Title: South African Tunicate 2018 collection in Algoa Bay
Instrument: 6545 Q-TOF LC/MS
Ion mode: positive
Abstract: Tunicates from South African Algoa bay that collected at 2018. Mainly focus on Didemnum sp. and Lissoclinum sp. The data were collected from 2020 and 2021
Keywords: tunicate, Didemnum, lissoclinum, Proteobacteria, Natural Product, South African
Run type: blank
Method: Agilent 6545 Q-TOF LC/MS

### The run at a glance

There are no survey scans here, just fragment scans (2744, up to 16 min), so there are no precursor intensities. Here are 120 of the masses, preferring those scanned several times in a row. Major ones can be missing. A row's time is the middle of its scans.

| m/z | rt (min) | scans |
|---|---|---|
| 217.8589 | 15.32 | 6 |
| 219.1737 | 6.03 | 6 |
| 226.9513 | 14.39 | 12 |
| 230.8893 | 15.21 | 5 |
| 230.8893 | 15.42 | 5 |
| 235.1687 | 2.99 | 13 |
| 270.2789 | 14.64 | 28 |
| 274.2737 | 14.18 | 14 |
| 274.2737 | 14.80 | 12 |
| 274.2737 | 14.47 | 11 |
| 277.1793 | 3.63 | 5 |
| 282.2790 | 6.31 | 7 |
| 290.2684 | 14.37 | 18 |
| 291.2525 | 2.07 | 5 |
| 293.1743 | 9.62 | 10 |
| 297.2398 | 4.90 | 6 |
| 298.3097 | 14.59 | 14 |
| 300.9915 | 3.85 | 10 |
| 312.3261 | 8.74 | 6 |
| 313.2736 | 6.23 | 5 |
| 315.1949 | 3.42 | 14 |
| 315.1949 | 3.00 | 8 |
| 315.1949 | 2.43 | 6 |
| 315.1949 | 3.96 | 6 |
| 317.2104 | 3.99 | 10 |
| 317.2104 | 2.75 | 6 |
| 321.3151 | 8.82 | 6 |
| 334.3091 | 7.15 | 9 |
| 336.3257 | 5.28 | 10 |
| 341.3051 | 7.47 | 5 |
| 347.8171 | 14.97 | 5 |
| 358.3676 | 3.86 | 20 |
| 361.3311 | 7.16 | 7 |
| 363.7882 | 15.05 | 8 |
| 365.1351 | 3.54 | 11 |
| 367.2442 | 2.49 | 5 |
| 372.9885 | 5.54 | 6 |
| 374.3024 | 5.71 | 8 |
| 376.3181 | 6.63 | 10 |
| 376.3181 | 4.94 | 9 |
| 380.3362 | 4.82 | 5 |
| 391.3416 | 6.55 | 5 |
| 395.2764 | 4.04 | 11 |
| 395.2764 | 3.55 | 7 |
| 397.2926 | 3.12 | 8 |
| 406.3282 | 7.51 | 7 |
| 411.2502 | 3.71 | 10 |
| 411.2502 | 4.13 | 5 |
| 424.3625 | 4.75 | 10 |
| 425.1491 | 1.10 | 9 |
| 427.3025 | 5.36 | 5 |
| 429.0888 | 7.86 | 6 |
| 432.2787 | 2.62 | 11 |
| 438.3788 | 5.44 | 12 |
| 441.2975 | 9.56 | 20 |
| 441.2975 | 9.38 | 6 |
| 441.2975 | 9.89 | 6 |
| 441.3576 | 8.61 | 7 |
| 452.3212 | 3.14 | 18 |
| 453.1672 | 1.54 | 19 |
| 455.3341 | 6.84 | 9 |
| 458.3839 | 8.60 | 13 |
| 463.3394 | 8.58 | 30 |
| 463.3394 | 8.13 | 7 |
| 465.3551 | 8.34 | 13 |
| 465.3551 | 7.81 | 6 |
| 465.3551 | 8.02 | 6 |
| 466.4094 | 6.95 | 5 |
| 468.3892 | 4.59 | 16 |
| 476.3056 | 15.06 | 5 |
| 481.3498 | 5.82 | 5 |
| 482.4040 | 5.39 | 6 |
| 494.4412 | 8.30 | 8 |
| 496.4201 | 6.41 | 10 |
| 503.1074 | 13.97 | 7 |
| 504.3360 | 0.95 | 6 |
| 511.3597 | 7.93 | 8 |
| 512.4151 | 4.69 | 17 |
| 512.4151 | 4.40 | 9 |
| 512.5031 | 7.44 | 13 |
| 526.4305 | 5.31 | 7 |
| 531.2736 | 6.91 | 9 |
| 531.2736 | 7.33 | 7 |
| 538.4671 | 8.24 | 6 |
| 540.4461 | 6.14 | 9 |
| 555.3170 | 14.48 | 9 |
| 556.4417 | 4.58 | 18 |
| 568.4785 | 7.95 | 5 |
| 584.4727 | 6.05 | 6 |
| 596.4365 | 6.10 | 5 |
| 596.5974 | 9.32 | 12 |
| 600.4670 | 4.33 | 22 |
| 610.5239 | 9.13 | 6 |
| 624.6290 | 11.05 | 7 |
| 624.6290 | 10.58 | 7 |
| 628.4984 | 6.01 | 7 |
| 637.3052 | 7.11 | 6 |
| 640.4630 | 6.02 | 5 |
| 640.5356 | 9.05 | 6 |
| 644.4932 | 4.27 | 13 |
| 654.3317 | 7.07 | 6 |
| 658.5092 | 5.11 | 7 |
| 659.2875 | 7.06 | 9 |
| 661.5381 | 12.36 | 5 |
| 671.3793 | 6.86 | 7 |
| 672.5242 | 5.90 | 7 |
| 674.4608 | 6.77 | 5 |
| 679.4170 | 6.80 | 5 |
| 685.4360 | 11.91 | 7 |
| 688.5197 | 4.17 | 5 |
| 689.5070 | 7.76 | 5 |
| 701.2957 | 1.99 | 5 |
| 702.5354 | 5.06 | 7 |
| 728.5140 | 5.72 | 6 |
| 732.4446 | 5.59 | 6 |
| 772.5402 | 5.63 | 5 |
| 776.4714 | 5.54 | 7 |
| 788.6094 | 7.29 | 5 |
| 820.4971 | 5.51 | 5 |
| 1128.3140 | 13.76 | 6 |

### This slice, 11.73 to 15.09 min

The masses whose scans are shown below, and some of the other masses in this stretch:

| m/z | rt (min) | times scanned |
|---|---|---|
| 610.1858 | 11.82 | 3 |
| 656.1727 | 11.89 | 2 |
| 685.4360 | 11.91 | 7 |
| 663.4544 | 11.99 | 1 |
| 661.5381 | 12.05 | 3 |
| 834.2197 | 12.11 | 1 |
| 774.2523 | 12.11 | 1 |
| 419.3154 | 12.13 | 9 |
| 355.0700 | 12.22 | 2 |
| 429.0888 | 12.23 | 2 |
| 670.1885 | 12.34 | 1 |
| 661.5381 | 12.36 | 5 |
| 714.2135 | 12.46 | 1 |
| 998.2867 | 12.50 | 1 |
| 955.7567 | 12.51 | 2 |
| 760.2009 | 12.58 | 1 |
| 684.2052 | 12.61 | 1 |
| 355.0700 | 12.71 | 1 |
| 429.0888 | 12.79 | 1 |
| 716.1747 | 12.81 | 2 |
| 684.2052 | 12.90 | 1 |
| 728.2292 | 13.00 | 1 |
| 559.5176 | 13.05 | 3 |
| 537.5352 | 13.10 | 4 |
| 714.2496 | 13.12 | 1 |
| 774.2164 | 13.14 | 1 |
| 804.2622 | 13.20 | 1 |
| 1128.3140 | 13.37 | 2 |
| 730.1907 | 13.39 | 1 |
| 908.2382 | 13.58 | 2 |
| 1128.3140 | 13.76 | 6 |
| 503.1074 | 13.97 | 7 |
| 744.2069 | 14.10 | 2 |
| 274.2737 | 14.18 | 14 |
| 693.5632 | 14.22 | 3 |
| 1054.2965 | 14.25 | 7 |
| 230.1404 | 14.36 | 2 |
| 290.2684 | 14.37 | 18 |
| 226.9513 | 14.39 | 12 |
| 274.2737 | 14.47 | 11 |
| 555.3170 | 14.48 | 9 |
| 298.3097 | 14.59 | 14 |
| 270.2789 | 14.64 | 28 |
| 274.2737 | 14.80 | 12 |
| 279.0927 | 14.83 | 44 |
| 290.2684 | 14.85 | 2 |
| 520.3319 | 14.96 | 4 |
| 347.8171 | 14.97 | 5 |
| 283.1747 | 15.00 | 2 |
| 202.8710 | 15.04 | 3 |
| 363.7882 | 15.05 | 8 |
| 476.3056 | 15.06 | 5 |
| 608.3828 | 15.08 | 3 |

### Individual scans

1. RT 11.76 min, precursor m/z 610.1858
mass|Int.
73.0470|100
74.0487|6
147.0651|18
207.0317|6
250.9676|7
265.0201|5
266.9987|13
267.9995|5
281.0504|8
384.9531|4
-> Reads as siloxane background ion.

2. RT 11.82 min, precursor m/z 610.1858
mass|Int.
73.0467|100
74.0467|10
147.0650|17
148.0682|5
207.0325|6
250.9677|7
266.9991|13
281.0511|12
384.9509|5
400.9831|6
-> Reads as siloxane background ion.

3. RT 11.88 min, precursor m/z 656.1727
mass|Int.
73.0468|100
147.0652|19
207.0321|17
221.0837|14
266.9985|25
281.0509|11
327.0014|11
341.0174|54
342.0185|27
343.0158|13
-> Reads as siloxane background ion.

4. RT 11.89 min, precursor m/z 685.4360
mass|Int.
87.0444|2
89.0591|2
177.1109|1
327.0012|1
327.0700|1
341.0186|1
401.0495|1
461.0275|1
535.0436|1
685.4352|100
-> Ion formula C42H63NaO4P+; adduct and structure open. Another ion of the same compound would help confirm this.

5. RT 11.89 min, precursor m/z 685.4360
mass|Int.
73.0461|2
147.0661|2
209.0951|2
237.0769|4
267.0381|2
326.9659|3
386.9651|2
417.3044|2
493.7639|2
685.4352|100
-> Ion formula C42H63NaO4P+; adduct and structure open. Another ion of the same compound would help confirm this.

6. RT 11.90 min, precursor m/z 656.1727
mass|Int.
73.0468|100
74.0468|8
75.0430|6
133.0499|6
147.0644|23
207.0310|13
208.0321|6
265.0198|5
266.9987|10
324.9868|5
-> Reads as siloxane background ion. A better scan would help confirm this.

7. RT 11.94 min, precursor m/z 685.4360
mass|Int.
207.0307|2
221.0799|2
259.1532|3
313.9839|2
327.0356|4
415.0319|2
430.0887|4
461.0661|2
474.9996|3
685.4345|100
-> Ion formula C42H63NaO4P+; adduct and structure open. Another ion of the same compound would help confirm this.

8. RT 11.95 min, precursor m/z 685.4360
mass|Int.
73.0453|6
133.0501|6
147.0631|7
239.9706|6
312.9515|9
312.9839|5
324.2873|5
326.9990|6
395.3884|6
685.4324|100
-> Ion formula C42H63NaO4P+; adduct and structure open. Another ion of the same compound would help confirm this.

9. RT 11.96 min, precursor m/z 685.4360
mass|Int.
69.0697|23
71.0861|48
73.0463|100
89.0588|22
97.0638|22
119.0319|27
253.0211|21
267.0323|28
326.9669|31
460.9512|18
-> Ion formula C42H63NaO4P+; adduct and structure open. Another ion of the same compound would help confirm this.

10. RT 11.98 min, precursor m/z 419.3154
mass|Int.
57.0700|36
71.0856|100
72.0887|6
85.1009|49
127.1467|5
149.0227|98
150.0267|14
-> Candidate ion formulas, none certain: C26H43O4+ 0.88. Top candidate: [M+H]+ of C26H42O4. Assuming C26H43O4+: fragment formulas: 149.0227 C8H5O3+, 85.1009 C6H13+, 71.0856 C5H11+, 57.0700 C4H9+. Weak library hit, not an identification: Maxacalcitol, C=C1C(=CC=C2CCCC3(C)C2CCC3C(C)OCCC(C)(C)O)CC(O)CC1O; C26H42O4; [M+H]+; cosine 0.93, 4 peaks.

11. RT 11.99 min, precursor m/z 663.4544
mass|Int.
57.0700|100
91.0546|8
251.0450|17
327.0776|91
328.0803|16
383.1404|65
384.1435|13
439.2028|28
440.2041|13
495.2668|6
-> Ion C42H64O4P+, likely [M+H]+ of C42H63O4P; structure open.
Structure candidates for C42H63O4P [M+H]+, most likely first:
  Tris(2,4-di-tert-butylphenyl)phosphate, CC(C)(C)c1ccc(OP(=O)(Oc2ccc(C(C)(C)C)cc2C(C)(C)C)Oc2ccc(C(C)(C)C)cc2C(C)(C)C)c(C(C)(C)C)c1 47%
  tris[2-(2,4,4-trimethylpentan-2-yl)phenyl] phosphate, CC(C)(C)CC(C)(C)c1ccccc1OP(=O)(Oc1ccccc1C(C)(C)CC(C)(C)C)Oc1ccccc1C(C)(C)CC(C)(C)C 5%
  not listed 48%
Peak assignments:
  57.0700: C4H9+
  91.0546: C7H7+
  327.0776: C18H16O4P+
  383.1404: C22H24O4P+
  439.2028: C26H32O4P+
  495.2668: C30H40O4P+

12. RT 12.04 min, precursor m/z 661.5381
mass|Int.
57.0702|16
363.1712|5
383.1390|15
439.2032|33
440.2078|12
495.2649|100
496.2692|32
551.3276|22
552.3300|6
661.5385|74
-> Ion formula probably C39H74NaO6+. Much of the strong signal is not assigned to this ion.

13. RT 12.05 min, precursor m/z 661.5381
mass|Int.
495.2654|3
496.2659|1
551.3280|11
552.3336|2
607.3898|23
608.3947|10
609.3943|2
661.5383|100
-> Ion formula probably C39H74NaO6+. A better scan would help confirm this.

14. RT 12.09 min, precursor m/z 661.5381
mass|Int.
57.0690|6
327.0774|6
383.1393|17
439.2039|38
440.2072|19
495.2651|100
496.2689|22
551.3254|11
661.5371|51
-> Ion formula probably C39H74NaO6+. Much of the strong signal is not assigned to this ion.

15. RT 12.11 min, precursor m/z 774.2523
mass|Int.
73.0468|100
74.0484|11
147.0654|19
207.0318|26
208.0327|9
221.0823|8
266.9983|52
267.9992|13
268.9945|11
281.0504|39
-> Reads as siloxane background ion.

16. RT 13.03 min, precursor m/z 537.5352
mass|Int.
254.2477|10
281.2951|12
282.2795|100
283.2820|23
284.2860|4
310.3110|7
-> Ion C34H69N2O2+, likely [M+H]+ of C34H68N2O2; structure open.
Structure candidates for C34H68N2O2 [M+H]+, most likely first:
  N-[2-(hexadecanoylamino)ethyl]hexadecanamide, CCCCCCCCCCCCCCCC(=O)NCCNC(=O)CCCCCCCCCCCCCCC 50%
  not listed 50%
Peak assignments:
  254.2477: C16H32NO+
  281.2951: C18H37N2+
  282.2795: C18H36NO+
  310.3110: C20H40NO+

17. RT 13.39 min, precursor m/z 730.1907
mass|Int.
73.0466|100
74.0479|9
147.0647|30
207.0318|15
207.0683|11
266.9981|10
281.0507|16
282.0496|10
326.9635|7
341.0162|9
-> Reads as siloxane background ion.

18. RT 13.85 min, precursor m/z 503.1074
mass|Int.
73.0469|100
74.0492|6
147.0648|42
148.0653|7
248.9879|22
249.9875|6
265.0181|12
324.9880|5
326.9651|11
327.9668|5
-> Reads as siloxane background ion.

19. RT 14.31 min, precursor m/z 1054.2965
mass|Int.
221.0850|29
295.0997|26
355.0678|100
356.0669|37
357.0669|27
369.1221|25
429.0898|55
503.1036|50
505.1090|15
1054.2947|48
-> Reads as siloxane background ion. A better scan would help confirm this.

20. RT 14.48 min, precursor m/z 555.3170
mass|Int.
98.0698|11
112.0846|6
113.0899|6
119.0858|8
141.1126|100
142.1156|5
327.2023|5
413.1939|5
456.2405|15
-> Small ions: 141.1126 C6H13N4+, 119.0858 C9H11+. Formula: undetermined. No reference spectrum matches.

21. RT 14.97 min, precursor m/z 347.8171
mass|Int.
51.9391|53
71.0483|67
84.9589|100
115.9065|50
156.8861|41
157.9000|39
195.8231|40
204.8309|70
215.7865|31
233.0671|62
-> Reads as inorganic or metal-containing ion.

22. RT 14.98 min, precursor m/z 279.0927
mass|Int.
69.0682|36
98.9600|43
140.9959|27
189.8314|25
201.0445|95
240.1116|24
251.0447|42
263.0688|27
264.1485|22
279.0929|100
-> Ion formula probably C18H16OP+. Much of the strong signal is not assigned to this ion.

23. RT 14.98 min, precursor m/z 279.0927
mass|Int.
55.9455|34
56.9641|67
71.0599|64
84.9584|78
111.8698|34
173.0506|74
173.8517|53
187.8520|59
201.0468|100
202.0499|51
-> Tentatively Triphenylphosphine oxide, O=P(c1ccccc1)(c1ccccc1)c1ccccc1 (C18H15OP, [M+H]+). Much of the strong signal is not assigned to this ion.

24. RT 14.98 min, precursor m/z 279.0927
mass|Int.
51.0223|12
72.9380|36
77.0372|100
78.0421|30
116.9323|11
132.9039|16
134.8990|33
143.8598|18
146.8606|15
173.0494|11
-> Ion formula C18H16OP+; adduct and structure open. A better scan would help confirm this. Much of the strong signal is not assigned to this ion.

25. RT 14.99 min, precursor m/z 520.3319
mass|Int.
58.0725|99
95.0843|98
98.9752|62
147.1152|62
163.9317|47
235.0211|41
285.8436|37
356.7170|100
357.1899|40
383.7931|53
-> Ion formula C22H50NO12+; adduct and structure open. A better scan would help confirm this. Much of the strong signal is not assigned to this ion.

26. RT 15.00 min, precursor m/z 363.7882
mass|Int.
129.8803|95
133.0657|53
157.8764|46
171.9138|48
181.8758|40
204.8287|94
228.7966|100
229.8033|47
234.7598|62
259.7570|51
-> Reads as inorganic or metal-containing ion.

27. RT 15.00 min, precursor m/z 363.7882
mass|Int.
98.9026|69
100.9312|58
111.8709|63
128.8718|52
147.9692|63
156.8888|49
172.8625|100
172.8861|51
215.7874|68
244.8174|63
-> Reads as inorganic or metal-containing ion.

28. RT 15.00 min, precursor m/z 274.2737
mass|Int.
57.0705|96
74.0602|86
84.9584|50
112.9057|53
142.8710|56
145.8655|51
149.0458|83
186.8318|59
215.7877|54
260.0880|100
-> Ion formula probably C16H36NO2+. Much of the strong signal is not assigned to this ion.

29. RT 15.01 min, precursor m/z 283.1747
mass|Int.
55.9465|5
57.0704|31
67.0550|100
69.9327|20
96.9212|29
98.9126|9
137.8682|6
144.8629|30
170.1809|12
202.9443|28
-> Small ions: 67.0550 C5H7+, 57.0704 C4H9+. Formula: undetermined. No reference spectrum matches.

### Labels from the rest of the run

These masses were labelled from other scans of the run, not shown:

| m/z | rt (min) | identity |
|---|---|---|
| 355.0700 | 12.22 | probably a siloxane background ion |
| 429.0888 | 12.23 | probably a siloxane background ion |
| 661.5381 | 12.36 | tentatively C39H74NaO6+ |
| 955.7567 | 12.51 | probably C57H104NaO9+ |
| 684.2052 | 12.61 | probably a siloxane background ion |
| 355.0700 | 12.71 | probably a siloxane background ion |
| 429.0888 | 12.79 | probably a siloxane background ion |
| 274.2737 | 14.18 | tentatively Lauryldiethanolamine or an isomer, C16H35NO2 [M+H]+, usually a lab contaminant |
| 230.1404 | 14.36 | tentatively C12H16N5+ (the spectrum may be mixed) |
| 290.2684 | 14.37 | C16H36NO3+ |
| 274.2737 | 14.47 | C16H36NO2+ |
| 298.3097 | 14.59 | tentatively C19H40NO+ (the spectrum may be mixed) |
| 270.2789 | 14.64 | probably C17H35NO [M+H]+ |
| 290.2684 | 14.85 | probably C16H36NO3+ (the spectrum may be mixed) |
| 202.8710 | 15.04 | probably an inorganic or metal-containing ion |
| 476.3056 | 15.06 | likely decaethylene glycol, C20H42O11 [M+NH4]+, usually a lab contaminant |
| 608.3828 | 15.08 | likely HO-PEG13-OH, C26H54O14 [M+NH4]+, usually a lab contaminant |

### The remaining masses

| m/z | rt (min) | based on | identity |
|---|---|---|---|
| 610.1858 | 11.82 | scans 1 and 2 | probably a siloxane background ion |
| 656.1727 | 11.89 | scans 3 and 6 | probably a siloxane background ion |
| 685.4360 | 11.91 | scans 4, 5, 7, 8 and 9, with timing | probably [M+Na]+ of the molecule that gives 663.4544 (C42H63O4P) |
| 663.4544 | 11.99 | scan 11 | probably C42H63O4P [M+H]+ |
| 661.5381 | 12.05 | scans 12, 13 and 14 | tentatively C39H74NaO6+ (the spectrum may be mixed) |
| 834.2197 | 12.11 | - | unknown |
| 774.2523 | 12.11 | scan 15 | probably a siloxane background ion |
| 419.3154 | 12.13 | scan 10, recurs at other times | unknown (perhaps background, or a peak's tail) |
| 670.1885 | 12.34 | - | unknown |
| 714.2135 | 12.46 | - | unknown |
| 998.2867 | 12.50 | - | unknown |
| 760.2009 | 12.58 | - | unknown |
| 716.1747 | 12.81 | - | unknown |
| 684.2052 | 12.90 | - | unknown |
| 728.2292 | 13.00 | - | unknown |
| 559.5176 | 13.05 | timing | probably [M+Na]+ of the molecule that gives 537.5352 (C34H68N2O2) |
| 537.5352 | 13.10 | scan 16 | probably C34H68N2O2 [M+H]+ |
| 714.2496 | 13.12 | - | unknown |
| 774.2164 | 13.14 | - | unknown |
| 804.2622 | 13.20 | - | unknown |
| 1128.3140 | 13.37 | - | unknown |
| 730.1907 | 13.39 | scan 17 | probably a siloxane background ion |
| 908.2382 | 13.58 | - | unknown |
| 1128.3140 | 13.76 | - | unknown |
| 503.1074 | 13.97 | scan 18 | probably a siloxane background ion |
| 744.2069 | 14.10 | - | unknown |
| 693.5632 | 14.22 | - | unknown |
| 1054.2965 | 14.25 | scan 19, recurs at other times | probably a siloxane background ion (perhaps background, or a peak's tail) |
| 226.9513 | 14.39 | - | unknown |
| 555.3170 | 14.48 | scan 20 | unknown |
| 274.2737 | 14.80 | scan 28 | tentatively C16H36NO2+ (the spectrum may be mixed) |
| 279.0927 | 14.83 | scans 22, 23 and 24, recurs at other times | tentatively Triphenylphosphine oxide, C18H15OP [M+H]+ (the spectrum may be mixed), usually a lab contaminant (perhaps background, or a peak's tail) |
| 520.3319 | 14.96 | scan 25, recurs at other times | probably C22H50NO12+ (the spectrum may be mixed) (perhaps background, or a peak's tail) |
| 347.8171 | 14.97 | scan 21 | probably an inorganic or metal-containing ion |
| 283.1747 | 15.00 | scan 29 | unknown |
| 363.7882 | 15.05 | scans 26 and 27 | probably an inorganic or metal-containing ion |

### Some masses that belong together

- At 11.99 min, 2 masses probably come from one molecule, C42H63O4P: 663.4544 [M+H]+ and 685.4360 [M+Na]+.
- At 13.10 min, 2 masses probably come from one molecule, C34H68N2O2: 537.5352 [M+H]+ and 559.5176 [M+Na]+.